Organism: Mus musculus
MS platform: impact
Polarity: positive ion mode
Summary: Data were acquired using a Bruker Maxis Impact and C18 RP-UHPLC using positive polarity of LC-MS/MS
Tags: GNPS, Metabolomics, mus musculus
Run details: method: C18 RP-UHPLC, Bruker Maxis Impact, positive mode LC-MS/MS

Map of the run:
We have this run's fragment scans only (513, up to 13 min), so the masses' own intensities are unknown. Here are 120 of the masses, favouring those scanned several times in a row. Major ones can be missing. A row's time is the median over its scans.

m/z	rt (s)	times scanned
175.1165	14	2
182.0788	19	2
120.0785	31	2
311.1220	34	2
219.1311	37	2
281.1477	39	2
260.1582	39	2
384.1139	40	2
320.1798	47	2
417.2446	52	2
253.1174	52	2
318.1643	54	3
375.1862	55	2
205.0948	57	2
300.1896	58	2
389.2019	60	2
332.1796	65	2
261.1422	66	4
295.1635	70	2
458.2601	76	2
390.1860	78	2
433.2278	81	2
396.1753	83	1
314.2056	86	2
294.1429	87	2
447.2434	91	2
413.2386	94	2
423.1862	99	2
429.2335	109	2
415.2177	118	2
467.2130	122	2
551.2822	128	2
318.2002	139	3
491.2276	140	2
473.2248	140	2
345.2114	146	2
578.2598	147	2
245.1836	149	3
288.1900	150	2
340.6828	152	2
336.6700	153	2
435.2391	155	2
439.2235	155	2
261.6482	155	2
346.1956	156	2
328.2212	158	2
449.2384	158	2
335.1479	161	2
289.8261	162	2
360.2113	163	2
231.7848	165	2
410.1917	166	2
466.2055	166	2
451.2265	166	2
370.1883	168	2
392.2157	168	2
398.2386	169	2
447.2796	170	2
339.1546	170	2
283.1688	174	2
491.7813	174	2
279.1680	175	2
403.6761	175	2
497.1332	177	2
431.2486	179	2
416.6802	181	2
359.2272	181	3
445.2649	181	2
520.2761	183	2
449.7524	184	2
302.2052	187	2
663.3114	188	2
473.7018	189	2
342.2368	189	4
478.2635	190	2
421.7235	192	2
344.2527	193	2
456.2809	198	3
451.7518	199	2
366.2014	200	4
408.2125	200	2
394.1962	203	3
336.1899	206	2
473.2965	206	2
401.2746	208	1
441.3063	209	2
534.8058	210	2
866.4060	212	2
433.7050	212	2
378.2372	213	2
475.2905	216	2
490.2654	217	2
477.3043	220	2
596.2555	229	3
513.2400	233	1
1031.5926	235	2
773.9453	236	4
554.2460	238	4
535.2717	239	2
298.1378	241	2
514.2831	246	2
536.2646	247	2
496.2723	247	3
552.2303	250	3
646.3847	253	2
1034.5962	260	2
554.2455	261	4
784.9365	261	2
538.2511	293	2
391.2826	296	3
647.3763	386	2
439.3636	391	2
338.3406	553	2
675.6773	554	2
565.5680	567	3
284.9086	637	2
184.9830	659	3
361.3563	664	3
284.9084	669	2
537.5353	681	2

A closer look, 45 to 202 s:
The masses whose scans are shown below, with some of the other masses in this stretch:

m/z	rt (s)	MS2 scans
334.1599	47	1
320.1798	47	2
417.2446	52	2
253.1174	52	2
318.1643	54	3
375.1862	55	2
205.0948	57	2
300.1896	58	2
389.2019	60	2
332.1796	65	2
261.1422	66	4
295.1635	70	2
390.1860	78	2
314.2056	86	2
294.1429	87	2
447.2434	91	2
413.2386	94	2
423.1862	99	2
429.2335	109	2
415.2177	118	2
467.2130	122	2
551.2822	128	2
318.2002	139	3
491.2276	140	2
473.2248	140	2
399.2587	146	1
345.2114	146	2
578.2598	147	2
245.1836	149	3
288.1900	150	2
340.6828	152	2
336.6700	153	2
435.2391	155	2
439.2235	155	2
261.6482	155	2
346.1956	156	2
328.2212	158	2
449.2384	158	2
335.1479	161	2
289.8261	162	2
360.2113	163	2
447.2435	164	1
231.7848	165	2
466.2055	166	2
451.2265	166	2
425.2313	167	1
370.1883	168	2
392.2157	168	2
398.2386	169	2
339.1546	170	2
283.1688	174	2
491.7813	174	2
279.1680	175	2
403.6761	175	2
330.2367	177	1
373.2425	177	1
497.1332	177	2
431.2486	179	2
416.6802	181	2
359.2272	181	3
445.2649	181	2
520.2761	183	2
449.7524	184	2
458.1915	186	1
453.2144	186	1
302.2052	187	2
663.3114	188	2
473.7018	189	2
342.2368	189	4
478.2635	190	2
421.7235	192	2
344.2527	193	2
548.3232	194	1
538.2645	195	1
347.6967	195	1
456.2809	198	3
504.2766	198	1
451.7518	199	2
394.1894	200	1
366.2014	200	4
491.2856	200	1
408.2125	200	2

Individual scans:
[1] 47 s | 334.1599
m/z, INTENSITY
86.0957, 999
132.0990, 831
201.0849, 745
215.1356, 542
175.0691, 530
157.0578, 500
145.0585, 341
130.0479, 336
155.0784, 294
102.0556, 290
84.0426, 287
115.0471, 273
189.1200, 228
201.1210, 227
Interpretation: Ion C13H24N3O7+, likely [M+H]+ of C13H23N3O7; structure open. Class: Polypeptides.
Peak formulas, by exact mass:
  m/z 84.0426 C4H6NO+
  m/z 86.0957 C5H12N+
  m/z 130.0479 C5H8NO3+
  m/z 145.0585 C5H9N2O3+ (loss of C8H15NO4)
  m/z 157.0578 C6H9N2O3+ (loss of C7H15NO4)
  m/z 175.0691 C6H11N2O4+ (loss of C7H13NO3)
  m/z 189.1200 C8H17N2O3+ (loss of C5H7NO4)
  m/z 201.0849 C8H13N2O4+ (loss of C5H11NO3)
  m/z 201.1210 C9H17N2O3+ (loss of C4H7NO4)
  m/z 215.1356 C10H19N2O3+ (loss of C3H5NO4)
Ranked candidates for C13H23N3O7 [M+H]+:
  Ser-Asp-Ile, CCC(C)C(NC(=O)C(CC(=O)O)NC(=O)C(N)CO)C(=O)O (0.08)
  Ser-Asp-Leu, CC(C)CC(NC(=O)C(CC(=O)O)NC(=O)C(N)CO)C(=O)O (0.04)
  something else (0.88)

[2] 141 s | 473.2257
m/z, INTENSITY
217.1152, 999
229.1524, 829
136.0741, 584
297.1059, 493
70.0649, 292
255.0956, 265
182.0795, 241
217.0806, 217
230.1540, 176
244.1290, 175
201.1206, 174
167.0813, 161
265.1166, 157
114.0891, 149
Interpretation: Best ion formula, uncertain: C20H33N4O9+. This scan alone may not settle the call.
Peak formulas, by exact mass:
  m/z 70.0649 C4H8N+
  m/z 114.0891 C6H12NO+
  m/z 182.0795 C9H12NO3+
  m/z 201.1206 C9H17N2O3+
  m/z 217.0806 C8H13N2O5+
  m/z 217.1152 C9H17N2O4+
  m/z 229.1524 C11H21N2O3+
  m/z 255.0956 C11H15N2O5+
  m/z 265.1166 C13H17N2O4+
  m/z 297.1059 C13H17N2O6+ (loss of C7H16N2O3)

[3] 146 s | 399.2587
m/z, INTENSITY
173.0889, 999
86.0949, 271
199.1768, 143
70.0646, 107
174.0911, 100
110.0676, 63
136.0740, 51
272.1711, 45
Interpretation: Ion C19H35N4O5+, likely [M+H]+ of C19H34N4O5; structure open.
Peak formulas, by exact mass:
  m/z 70.0646 C4H8N+
  m/z 86.0949 C5H12N+
  m/z 173.0889 C7H13N2O3+
  m/z 199.1768 C11H23N2O+
  m/z 272.1711 C16H22N3O+

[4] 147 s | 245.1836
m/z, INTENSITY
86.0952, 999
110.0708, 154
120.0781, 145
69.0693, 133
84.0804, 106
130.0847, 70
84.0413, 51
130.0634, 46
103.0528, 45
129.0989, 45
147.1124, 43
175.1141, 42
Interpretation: Likely H-Ile-Leu-OH, CCC(C)C(N)C(=O)NC(CC(C)C)C(=O)O or a close isomer (C12H24N2O3, [M+H]+). Class: Carboxylic acids and derivatives.
Peak formulas, by exact mass:
  m/z 69.0693 C5H9+ (loss of C7H16N2O3)
  m/z 84.0804 C5H10N+ (loss of C7H15NO3)
  m/z 86.0952 C5H12N+ (loss of C7H13NO3)
  m/z 103.0528 C8H7+
  m/z 130.0634 C9H8N+
  m/z 130.0847 C6H12NO2+ (loss of C6H13NO)
  m/z 147.1124 C6H15N2O2+ (loss of C6H10O)

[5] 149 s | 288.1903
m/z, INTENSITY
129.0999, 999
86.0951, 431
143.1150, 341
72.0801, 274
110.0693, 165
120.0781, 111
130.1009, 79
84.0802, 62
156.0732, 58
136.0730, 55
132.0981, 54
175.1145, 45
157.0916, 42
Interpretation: Ion C13H26N3O4+, likely [M+H]+ of C13H25N3O4; structure open.
Peak formulas, by exact mass:
  m/z 72.0801 C4H10N+
  m/z 84.0802 C5H10N+
  m/z 86.0951 C5H12N+
  m/z 110.0693 C5H8N3+ (loss of C8H18O4)
  m/z 129.0999 C6H13N2O+ (loss of C7H13NO3)
Ranked candidates for C13H25N3O4 [M+H]+:
  Gly-Ile-Val, CCC(C)C(NC(=O)CN)C(=O)NC(C(=O)O)C(C)C (0.07)
  Gly-Val-Ile, CCC(C)C(NC(=O)C(NC(=O)CN)C(C)C)C(=O)O (0.06)
  something else (0.87)

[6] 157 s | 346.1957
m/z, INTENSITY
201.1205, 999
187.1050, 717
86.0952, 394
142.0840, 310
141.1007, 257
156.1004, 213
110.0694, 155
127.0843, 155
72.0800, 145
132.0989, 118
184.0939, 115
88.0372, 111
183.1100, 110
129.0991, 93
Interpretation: Ion C15H28N3O6+, likely [M+H]+ of C15H27N3O6; structure open.
Peak formulas, by exact mass:
  m/z 72.0800 C4H10N+
  m/z 86.0952 C5H12N+
  m/z 88.0372 C3H6NO2+
  m/z 110.0694 C5H8N3+
  m/z 127.0843 C6H11N2O+
  m/z 141.1007 C7H13N2O+
  m/z 142.0840 C7H12NO2+
  m/z 156.1004 C8H14NO2+ (loss of C7H14N2O4)
  m/z 183.1100 C9H15N2O2+ (loss of C6H13NO4)
  m/z 184.0939 C9H14NO3+ (loss of C6H14N2O3)
  m/z 187.1050 C8H15N2O3+ (loss of C7H13NO3)
  m/z 201.1205 C9H17N2O3+ (loss of C6H11NO3)

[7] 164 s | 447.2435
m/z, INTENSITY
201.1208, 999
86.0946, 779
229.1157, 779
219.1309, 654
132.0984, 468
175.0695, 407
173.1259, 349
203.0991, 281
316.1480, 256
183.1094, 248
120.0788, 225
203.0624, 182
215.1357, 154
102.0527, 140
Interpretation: Ion C19H35N4O8+, likely [M+H]+ of C19H34N4O8; structure open. Class: Polypeptides.
Peak formulas, by exact mass:
  m/z 86.0946 C5H12N+
  m/z 173.1259 C8H17N2O2+
  m/z 175.0695 C6H11N2O4+
  m/z 183.1094 C9H15N2O2+
  m/z 201.1208 C9H17N2O3+
  m/z 203.0991 C8H15N2O4+
  m/z 215.1357 C10H19N2O3+
  m/z 219.1309 C9H19N2O4+
  m/z 229.1157 C10H17N2O4+
  m/z 316.1480 C13H22N3O6+ (loss of C6H13NO2)

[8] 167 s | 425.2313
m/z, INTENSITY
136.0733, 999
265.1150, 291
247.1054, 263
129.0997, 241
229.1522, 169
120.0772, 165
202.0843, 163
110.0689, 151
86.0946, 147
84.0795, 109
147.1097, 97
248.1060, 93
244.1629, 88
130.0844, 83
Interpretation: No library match. No formula scored well. By mass alone: 86.0946 C5H12N+, 84.0795 C5H10N+.

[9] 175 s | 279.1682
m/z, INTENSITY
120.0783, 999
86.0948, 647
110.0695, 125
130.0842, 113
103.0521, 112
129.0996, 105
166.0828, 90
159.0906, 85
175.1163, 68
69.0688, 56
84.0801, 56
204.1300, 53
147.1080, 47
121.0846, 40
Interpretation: [M+H]+ of C15H22N2O3. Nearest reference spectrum H-Leu-Phe-OH, CC(C)CC(N)C(=O)NC(Cc1ccccc1)C(=O)O; the fit is partial, so an isomer is as likely. Class: Organic acids and derivatives / Carboxylic acids and derivatives.
Peak formulas, by exact mass:
  m/z 69.0688 C5H9+
  m/z 84.0801 C5H10N+ (loss of C10H13NO3)
  m/z 86.0948 C5H12N+ (loss of C10H11NO3)
  m/z 103.0521 C8H7+ (loss of C7H16N2O3)

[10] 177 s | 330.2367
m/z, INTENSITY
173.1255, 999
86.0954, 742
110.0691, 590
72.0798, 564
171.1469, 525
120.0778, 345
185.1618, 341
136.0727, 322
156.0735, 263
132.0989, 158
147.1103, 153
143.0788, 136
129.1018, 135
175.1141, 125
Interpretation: Ion C16H32N3O4+, likely [M+H]+ of C16H31N3O4; structure open.
Peak formulas, by exact mass:
  m/z 72.0798 C4H10N+
  m/z 86.0954 C5H12N+
  m/z 110.0691 C5H8N3+
  m/z 129.1018 C6H13N2O+
  m/z 143.0788 C6H11N2O2+ (loss of C10H21NO2)
  m/z 147.1103 C6H15N2O2+ (loss of C10H17NO2)
  m/z 171.1469 C9H19N2O+ (loss of C7H13NO3)
  m/z 173.1255 C8H17N2O2+ (loss of C8H15NO2)
  m/z 185.1618 C10H21N2O+ (loss of C6H11NO3)

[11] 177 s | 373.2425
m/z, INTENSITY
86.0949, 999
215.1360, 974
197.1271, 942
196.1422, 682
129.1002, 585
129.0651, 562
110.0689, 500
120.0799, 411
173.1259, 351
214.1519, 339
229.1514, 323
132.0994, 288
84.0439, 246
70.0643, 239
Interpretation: Ion C17H33N4O5+, likely [M+H]+ of C17H32N4O5; structure open.
Peak formulas, by exact mass:
  m/z 70.0643 C4H8N+
  m/z 84.0439 C4H6NO+
  m/z 86.0949 C5H12N+
  m/z 110.0689 C5H8N3+
  m/z 129.0651 C5H9N2O2+
  m/z 129.1002 C6H13N2O+
  m/z 173.1259 C8H17N2O2+
  m/z 196.1422 C10H18N3O+ (loss of C7H15NO4)
  m/z 197.1271 C10H17N2O2+ (loss of C7H16N2O3)
  m/z 214.1519 C10H20N3O2+ (loss of C7H13NO3)
  m/z 215.1360 C10H19N2O3+ (loss of C7H14N2O2)
  m/z 229.1514 C11H21N2O3+ (loss of C6H12N2O2)

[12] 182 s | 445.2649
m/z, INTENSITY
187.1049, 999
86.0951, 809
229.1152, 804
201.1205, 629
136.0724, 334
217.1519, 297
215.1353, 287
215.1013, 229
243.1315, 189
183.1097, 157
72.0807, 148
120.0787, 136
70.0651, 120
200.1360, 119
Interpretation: Ion C20H37N4O7+, likely [M+H]+ of C20H36N4O7; structure open. Class: Polypeptides.
Peak formulas, by exact mass:
  m/z 70.0651 C4H8N+
  m/z 72.0807 C4H10N+
  m/z 86.0951 C5H12N+
  m/z 183.1097 C9H15N2O2+
  m/z 187.1049 C8H15N2O3+
  m/z 200.1360 C9H18N3O2+
  m/z 201.1205 C9H17N2O3+
  m/z 215.1013 C9H15N2O4+
  m/z 215.1353 C10H19N2O3+
  m/z 217.1519 C10H21N2O3+
  m/z 229.1152 C10H17N2O4+
  m/z 243.1315 C11H19N2O4+

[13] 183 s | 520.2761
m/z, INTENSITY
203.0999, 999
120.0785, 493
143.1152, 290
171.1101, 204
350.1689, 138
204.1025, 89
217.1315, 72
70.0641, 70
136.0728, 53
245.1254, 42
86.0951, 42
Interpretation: Ion C25H38N5O7+, likely [M+H]+ of C25H37N5O7; structure open. Class: Polypeptides.
Peak formulas, by exact mass:
  m/z 70.0641 C4H8N+
  m/z 86.0951 C5H12N+
  m/z 171.1101 C8H15N2O2+
  m/z 203.0999 C8H15N2O4+
  m/z 217.1315 C13H17N2O+
  m/z 245.1254 C14H17N2O2+

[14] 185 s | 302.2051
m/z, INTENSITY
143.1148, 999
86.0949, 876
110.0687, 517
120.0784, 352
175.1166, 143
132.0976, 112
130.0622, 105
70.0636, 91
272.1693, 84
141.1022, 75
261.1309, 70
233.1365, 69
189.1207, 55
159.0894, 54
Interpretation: Best ion formula, uncertain: C14H28N3O4+. This scan alone may not settle the call.

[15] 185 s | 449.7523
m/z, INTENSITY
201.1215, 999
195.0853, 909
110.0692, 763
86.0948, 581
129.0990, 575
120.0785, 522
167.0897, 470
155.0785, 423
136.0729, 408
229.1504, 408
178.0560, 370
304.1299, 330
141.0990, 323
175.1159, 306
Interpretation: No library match. No formula scored well. By mass alone: 86.0948 C5H12N+.

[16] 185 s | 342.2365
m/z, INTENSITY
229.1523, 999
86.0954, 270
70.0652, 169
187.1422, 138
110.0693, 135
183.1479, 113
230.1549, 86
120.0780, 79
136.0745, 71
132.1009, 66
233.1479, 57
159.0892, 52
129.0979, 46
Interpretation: Tentatively Leu-Pro-Ile, CCC(C)C(NC(=O)C1CCCN1C(=O)C(N)CC(C)C)C(=O)O or a related isomer (C17H31N3O4, [M+H]+).
Peak formulas, by exact mass:
  m/z 70.0652 C4H8N+
  m/z 86.0954 C5H12N+
  m/z 110.0693 C5H8N3+
  m/z 132.1009 C6H14NO2+
  m/z 159.0892 C10H11N2+
  m/z 183.1479 C10H19N2O+ (loss of C7H13NO3)
  m/z 187.1422 C9H19N2O2+ (loss of C8H13NO2)
  m/z 229.1523 C11H21N2O3+ (loss of C6H11NO)
  m/z 233.1479 C10H21N2O4+ (loss of C7H11N)

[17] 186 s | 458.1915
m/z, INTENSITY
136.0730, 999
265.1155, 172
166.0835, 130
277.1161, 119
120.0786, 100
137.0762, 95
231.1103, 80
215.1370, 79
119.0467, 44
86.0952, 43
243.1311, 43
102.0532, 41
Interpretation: Tentatively Tyr-Glu-Phe, NC(Cc1ccc(O)cc1)C(=O)NC(CCC(=O)O)C(=O)NC(Cc1ccccc1)C(=O)O or a related isomer (C23H27N3O7, [M+H]+).
Peak formulas, by exact mass:
  m/z 86.0952 C5H12N+
  m/z 102.0532 C4H8NO2+
  m/z 166.0835 C9H12NO2+
  m/z 215.1370 C10H19N2O3+
  m/z 231.1103 C13H15N2O2+
  m/z 243.1311 C11H19N2O4+
  m/z 265.1155 C13H17N2O4+ (loss of C10H11NO3)
  m/z 277.1161 C14H17N2O4+ (loss of C9H11NO3)

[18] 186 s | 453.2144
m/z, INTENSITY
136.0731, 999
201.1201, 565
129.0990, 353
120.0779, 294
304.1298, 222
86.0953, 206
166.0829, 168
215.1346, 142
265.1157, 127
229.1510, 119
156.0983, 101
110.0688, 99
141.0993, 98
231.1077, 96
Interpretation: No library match. No formula scored well. By mass alone: 86.0953 C5H12N+.

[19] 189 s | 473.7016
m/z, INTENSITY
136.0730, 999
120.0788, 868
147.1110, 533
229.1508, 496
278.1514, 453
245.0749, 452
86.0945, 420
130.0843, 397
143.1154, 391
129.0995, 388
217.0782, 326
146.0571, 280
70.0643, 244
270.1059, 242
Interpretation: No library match. No formula scored well. By mass alone: 86.0945 C5H12N+, 70.0643 C4H8N+.

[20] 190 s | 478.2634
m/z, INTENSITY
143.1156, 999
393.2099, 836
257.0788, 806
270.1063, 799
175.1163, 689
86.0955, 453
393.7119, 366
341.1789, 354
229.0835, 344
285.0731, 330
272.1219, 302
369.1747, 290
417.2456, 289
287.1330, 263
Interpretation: Ion C23H36N5O6+, likely [M+H]+ of C23H35N5O6; structure open. This scan alone may not settle the call.
Peak formulas, by exact mass:
  m/z 86.0955 C5H12N+
  m/z 143.1156 C7H15N2O+
  m/z 175.1163 C6H15N4O2+
  m/z 229.0835 C14H13O3+
  m/z 270.1063 C11H16N3O5+
  m/z 272.1219 C11H18N3O5+
  m/z 287.1330 C11H19N4O5+ (loss of C12H17NO)
  m/z 341.1789 C15H25N4O5+ (loss of C8H11NO)
  m/z 393.2099 C19H29N4O5+ (loss of C4H7NO)
  m/z 417.2456 C22H33N4O4+ (loss of CH3NO2)
Ranked candidates for C23H35N5O6 [M+H]+:
  CC(C)CC(NC(=O)C(CCC(N)=O)NC(=O)C(C)NC(=O)C(N)Cc1ccccc1)C(=O)O (in silico) (0.10)
  something else (0.90)

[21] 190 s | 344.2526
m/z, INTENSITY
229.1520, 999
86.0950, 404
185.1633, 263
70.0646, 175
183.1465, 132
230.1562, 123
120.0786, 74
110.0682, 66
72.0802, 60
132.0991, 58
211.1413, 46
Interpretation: Ion C17H34N3O4+, likely [M+H]+ of C17H33N3O4; structure open.
Peak formulas, by exact mass:
  m/z 70.0646 C4H8N+
  m/z 72.0802 C4H10N+
  m/z 86.0950 C5H12N+
  m/z 183.1465 C10H19N2O+ (loss of C7H15NO3)
  m/z 185.1633 C10H21N2O+ (loss of C7H13NO3)
  m/z 211.1413 C11H19N2O2+ (loss of C6H15NO2)
  m/z 229.1520 C11H21N2O3+ (loss of C6H13NO)

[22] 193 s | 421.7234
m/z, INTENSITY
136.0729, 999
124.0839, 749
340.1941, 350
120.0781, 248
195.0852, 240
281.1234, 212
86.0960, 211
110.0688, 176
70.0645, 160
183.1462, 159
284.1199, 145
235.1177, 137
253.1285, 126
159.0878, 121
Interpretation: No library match. No formula scored well. By mass alone: 86.0960 C5H12N+, 70.0645 C4H8N+.

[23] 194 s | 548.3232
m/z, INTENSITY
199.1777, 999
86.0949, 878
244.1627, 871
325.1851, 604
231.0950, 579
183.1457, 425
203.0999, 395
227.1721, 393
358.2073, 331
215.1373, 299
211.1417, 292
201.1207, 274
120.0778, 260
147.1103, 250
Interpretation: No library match. No formula scored well. By mass alone: 147.1103 C6H15N2O2+, 86.0949 C5H12N+.

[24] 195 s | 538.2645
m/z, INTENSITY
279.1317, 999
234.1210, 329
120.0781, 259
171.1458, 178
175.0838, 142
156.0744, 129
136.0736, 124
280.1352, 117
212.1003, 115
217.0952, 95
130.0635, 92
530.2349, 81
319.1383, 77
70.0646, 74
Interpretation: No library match. No formula scored well. By mass alone: 130.0635 C9H8N+, 70.0646 C4H8N+.

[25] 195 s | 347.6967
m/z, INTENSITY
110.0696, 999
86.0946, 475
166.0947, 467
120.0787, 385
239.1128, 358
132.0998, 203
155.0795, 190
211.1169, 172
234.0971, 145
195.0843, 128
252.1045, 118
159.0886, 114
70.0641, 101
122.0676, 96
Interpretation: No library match. No formula scored well. By mass alone: 86.0946 C5H12N+, 70.0641 C4H8N+.

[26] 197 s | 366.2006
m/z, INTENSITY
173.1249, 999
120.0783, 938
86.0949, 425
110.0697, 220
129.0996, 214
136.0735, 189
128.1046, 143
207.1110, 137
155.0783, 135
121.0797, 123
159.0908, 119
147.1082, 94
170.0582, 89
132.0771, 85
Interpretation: Ion formula C18H28N3O5+; adduct and structure open. Class: Polypeptides. This scan alone may not settle the call.
Peak formulas, by exact mass:
  m/z 86.0949 C5H12N+
  m/z 110.0697 C5H8N3+
  m/z 128.1046 C7H14NO+
  m/z 129.0996 C6H13N2O+
  m/z 159.0908 C10H11N2+
  m/z 170.0582 C11H8NO+
  m/z 207.1110 C11H15N2O2+ (loss of C7H13NO3)

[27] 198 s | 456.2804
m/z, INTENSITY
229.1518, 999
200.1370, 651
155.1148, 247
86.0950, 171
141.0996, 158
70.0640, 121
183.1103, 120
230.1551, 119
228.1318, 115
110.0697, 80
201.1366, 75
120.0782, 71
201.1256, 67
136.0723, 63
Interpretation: Ion formula C21H38N5O6+; adduct and structure open.
Peak formulas, by exact mass:
  m/z 70.0640 C4H8N+
  m/z 86.0950 C5H12N+
  m/z 110.0697 C5H8N3+
  m/z 183.1103 C9H15N2O2+
  m/z 200.1370 C9H18N3O2+
  m/z 201.1256 C14H17O+
  m/z 201.1366 C13H17N2+
  m/z 228.1318 C10H18N3O3+
  m/z 229.1518 C11H21N2O3+

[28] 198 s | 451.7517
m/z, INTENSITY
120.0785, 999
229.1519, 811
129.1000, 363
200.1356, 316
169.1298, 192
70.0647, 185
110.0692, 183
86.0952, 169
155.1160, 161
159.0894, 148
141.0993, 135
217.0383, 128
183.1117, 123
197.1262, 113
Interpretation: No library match. No formula scored well. By mass alone: 86.0952 C5H12N+, 70.0647 C4H8N+.

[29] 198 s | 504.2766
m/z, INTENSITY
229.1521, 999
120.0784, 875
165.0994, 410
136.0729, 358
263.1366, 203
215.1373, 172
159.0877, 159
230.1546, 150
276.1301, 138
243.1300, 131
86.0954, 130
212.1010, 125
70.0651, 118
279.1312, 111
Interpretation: Ion C25H38N5O6+, likely [M+H]+ of C25H37N5O6; structure open.
Peak formulas, by exact mass:
  m/z 70.0651 C4H8N+
  m/z 86.0954 C5H12N+
  m/z 212.1010 C9H14N3O3+
  m/z 215.1373 C10H19N2O3+
  m/z 229.1521 C11H21N2O3+
  m/z 263.1366 C14H19N2O3+
  m/z 276.1301 C14H18N3O3+
  m/z 279.1312 C14H19N2O4+

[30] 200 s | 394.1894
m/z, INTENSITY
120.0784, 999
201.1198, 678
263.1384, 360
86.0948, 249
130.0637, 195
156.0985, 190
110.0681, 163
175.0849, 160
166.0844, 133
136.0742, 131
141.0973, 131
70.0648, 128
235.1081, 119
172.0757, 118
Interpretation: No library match. No formula scored well. By mass alone: 130.0637 C9H8N+, 86.0948 C5H12N+, 70.0648 C4H8N+.

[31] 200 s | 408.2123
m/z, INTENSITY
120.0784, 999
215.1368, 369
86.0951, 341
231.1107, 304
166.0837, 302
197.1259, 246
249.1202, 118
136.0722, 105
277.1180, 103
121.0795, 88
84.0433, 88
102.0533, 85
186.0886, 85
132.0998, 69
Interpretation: Ion C20H30N3O6+, likely [M+H]+ of C20H29N3O6; structure open.
Peak formulas, by exact mass:
  m/z 84.0433 C4H6NO+
  m/z 86.0951 C5H12N+
  m/z 102.0533 C4H8NO2+
  m/z 132.0998 C6H14NO2+
  m/z 166.0837 C9H12NO2+
  m/z 186.0886 C12H12NO+
  m/z 197.1259 C10H17N2O2+
  m/z 215.1368 C10H19N2O3+ (loss of C10H11NO3)
  m/z 231.1107 C13H15N2O2+ (loss of C7H15NO4)
  m/z 249.1202 C13H17N2O3+ (loss of C7H13NO3)
Ranked candidates for C20H29N3O6 [M+H]+:
  Ile-Glu-Phe, CCC(C)C(N)C(=O)NC(CCC(=O)O)C(=O)NC(Cc1ccccc1)C(=O)O (0.17)
  Leu-Glu-Phe, CC(C)CC(N)C(=O)NC(CCC(=O)O)C(=O)NC(Cc1ccccc1)C(=O)O (0.13)
  something else (0.70)

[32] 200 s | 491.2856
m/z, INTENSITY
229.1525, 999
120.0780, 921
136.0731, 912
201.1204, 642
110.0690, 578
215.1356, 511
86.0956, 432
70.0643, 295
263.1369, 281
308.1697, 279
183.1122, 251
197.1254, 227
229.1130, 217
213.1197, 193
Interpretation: Best ion formula, uncertain: C25H39N4O6+.
Peak formulas, by exact mass:
  m/z 70.0643 C4H8N+
  m/z 86.0956 C5H12N+
  m/z 110.0690 C5H8N3+
  m/z 183.1122 C9H15N2O2+
  m/z 197.1254 C10H17N2O2+
  m/z 201.1204 C9H17N2O3+
  m/z 213.1197 C10H17N2O3+
  m/z 215.1356 C10H19N2O3+
  m/z 229.1130 C5H17N4O6+
  m/z 229.1525 C11H21N2O3+
  m/z 263.1369 C14H19N2O3+
  m/z 308.1697 C16H24N2O4+•
Ranked candidates for C25H38N4O6 [M+H]+:
  tyrosyl-l-valyl-l-prolyl-l-leucine, CC(C)CC(NC(=O)C1CCCN1C(=O)C(NC(=O)C(N)Cc1ccc(O)cc1)C(C)C)C(=O)O (0.21)
  something else (0.79)

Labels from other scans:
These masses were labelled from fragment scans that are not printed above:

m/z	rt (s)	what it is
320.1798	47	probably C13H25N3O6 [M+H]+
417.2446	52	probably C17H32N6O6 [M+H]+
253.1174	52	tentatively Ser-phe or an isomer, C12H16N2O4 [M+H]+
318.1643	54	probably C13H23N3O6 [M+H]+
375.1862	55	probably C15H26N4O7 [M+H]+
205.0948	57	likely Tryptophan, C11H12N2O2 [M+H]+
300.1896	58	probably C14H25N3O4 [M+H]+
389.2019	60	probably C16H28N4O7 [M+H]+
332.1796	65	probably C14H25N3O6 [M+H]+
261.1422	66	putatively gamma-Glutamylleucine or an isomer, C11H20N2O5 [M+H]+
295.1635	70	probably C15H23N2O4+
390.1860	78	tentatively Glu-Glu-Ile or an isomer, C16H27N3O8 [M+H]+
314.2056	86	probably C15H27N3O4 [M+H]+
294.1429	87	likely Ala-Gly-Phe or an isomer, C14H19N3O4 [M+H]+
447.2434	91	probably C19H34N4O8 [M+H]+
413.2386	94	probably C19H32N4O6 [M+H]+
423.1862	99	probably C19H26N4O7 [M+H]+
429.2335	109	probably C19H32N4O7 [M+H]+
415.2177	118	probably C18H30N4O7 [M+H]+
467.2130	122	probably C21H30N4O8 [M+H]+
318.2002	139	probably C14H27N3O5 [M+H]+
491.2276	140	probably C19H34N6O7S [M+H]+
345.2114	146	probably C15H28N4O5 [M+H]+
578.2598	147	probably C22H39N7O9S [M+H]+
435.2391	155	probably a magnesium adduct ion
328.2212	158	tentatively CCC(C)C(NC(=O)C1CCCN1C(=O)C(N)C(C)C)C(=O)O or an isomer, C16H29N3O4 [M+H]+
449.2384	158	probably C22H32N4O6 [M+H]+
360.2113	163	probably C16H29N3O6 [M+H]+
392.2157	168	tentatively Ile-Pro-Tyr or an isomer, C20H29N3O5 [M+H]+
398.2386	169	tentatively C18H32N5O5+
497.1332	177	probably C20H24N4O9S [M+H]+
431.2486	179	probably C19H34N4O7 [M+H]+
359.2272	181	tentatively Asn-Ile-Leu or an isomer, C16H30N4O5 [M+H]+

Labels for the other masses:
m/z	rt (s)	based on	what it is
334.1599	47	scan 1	probably C13H23N3O7 [M+H]+
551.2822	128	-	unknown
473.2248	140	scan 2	tentatively C20H33N4O9+
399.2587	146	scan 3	probably C19H34N4O5 [M+H]+
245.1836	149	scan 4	likely H-Ile-Leu-OH or an isomer, C12H24N2O3 [M+H]+
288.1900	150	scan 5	probably C13H25N3O4 [M+H]+
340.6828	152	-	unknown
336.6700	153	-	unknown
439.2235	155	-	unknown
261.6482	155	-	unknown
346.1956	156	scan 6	probably C15H27N3O6 [M+H]+
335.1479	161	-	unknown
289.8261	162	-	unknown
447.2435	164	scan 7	probably C19H34N4O8 [M+H]+
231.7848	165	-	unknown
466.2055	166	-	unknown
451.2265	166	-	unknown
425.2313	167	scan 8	unknown
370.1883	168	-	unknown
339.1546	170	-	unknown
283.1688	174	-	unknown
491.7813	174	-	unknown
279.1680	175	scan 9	tentatively H-Leu-Phe-OH or an isomer, C15H22N2O3 [M+H]+
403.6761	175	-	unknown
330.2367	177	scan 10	probably C16H31N3O4 [M+H]+
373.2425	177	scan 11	probably C17H32N4O5 [M+H]+
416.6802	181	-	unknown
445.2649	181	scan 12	probably C20H36N4O7 [M+H]+
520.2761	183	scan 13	probably C25H37N5O7 [M+H]+
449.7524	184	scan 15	unknown
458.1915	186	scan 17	tentatively Tyr-Glu-Phe or an isomer, C23H27N3O7 [M+H]+
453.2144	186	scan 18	unknown
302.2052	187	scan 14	tentatively C14H28N3O4+
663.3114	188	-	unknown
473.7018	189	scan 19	unknown
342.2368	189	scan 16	tentatively Leu-Pro-Ile or an isomer, C17H31N3O4 [M+H]+
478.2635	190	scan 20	probably C23H35N5O6 [M+H]+
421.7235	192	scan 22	unknown
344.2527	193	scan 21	probably C17H33N3O4 [M+H]+
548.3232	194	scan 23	unknown
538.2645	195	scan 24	unknown
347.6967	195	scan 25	unknown
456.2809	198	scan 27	C21H38N5O6+
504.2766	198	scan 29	probably C25H37N5O6 [M+H]+
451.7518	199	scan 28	unknown
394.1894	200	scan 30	unknown
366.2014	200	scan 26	probably C18H28N3O5+
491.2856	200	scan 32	tentatively C25H39N4O6+
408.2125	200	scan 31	probably C20H29N3O6 [M+H]+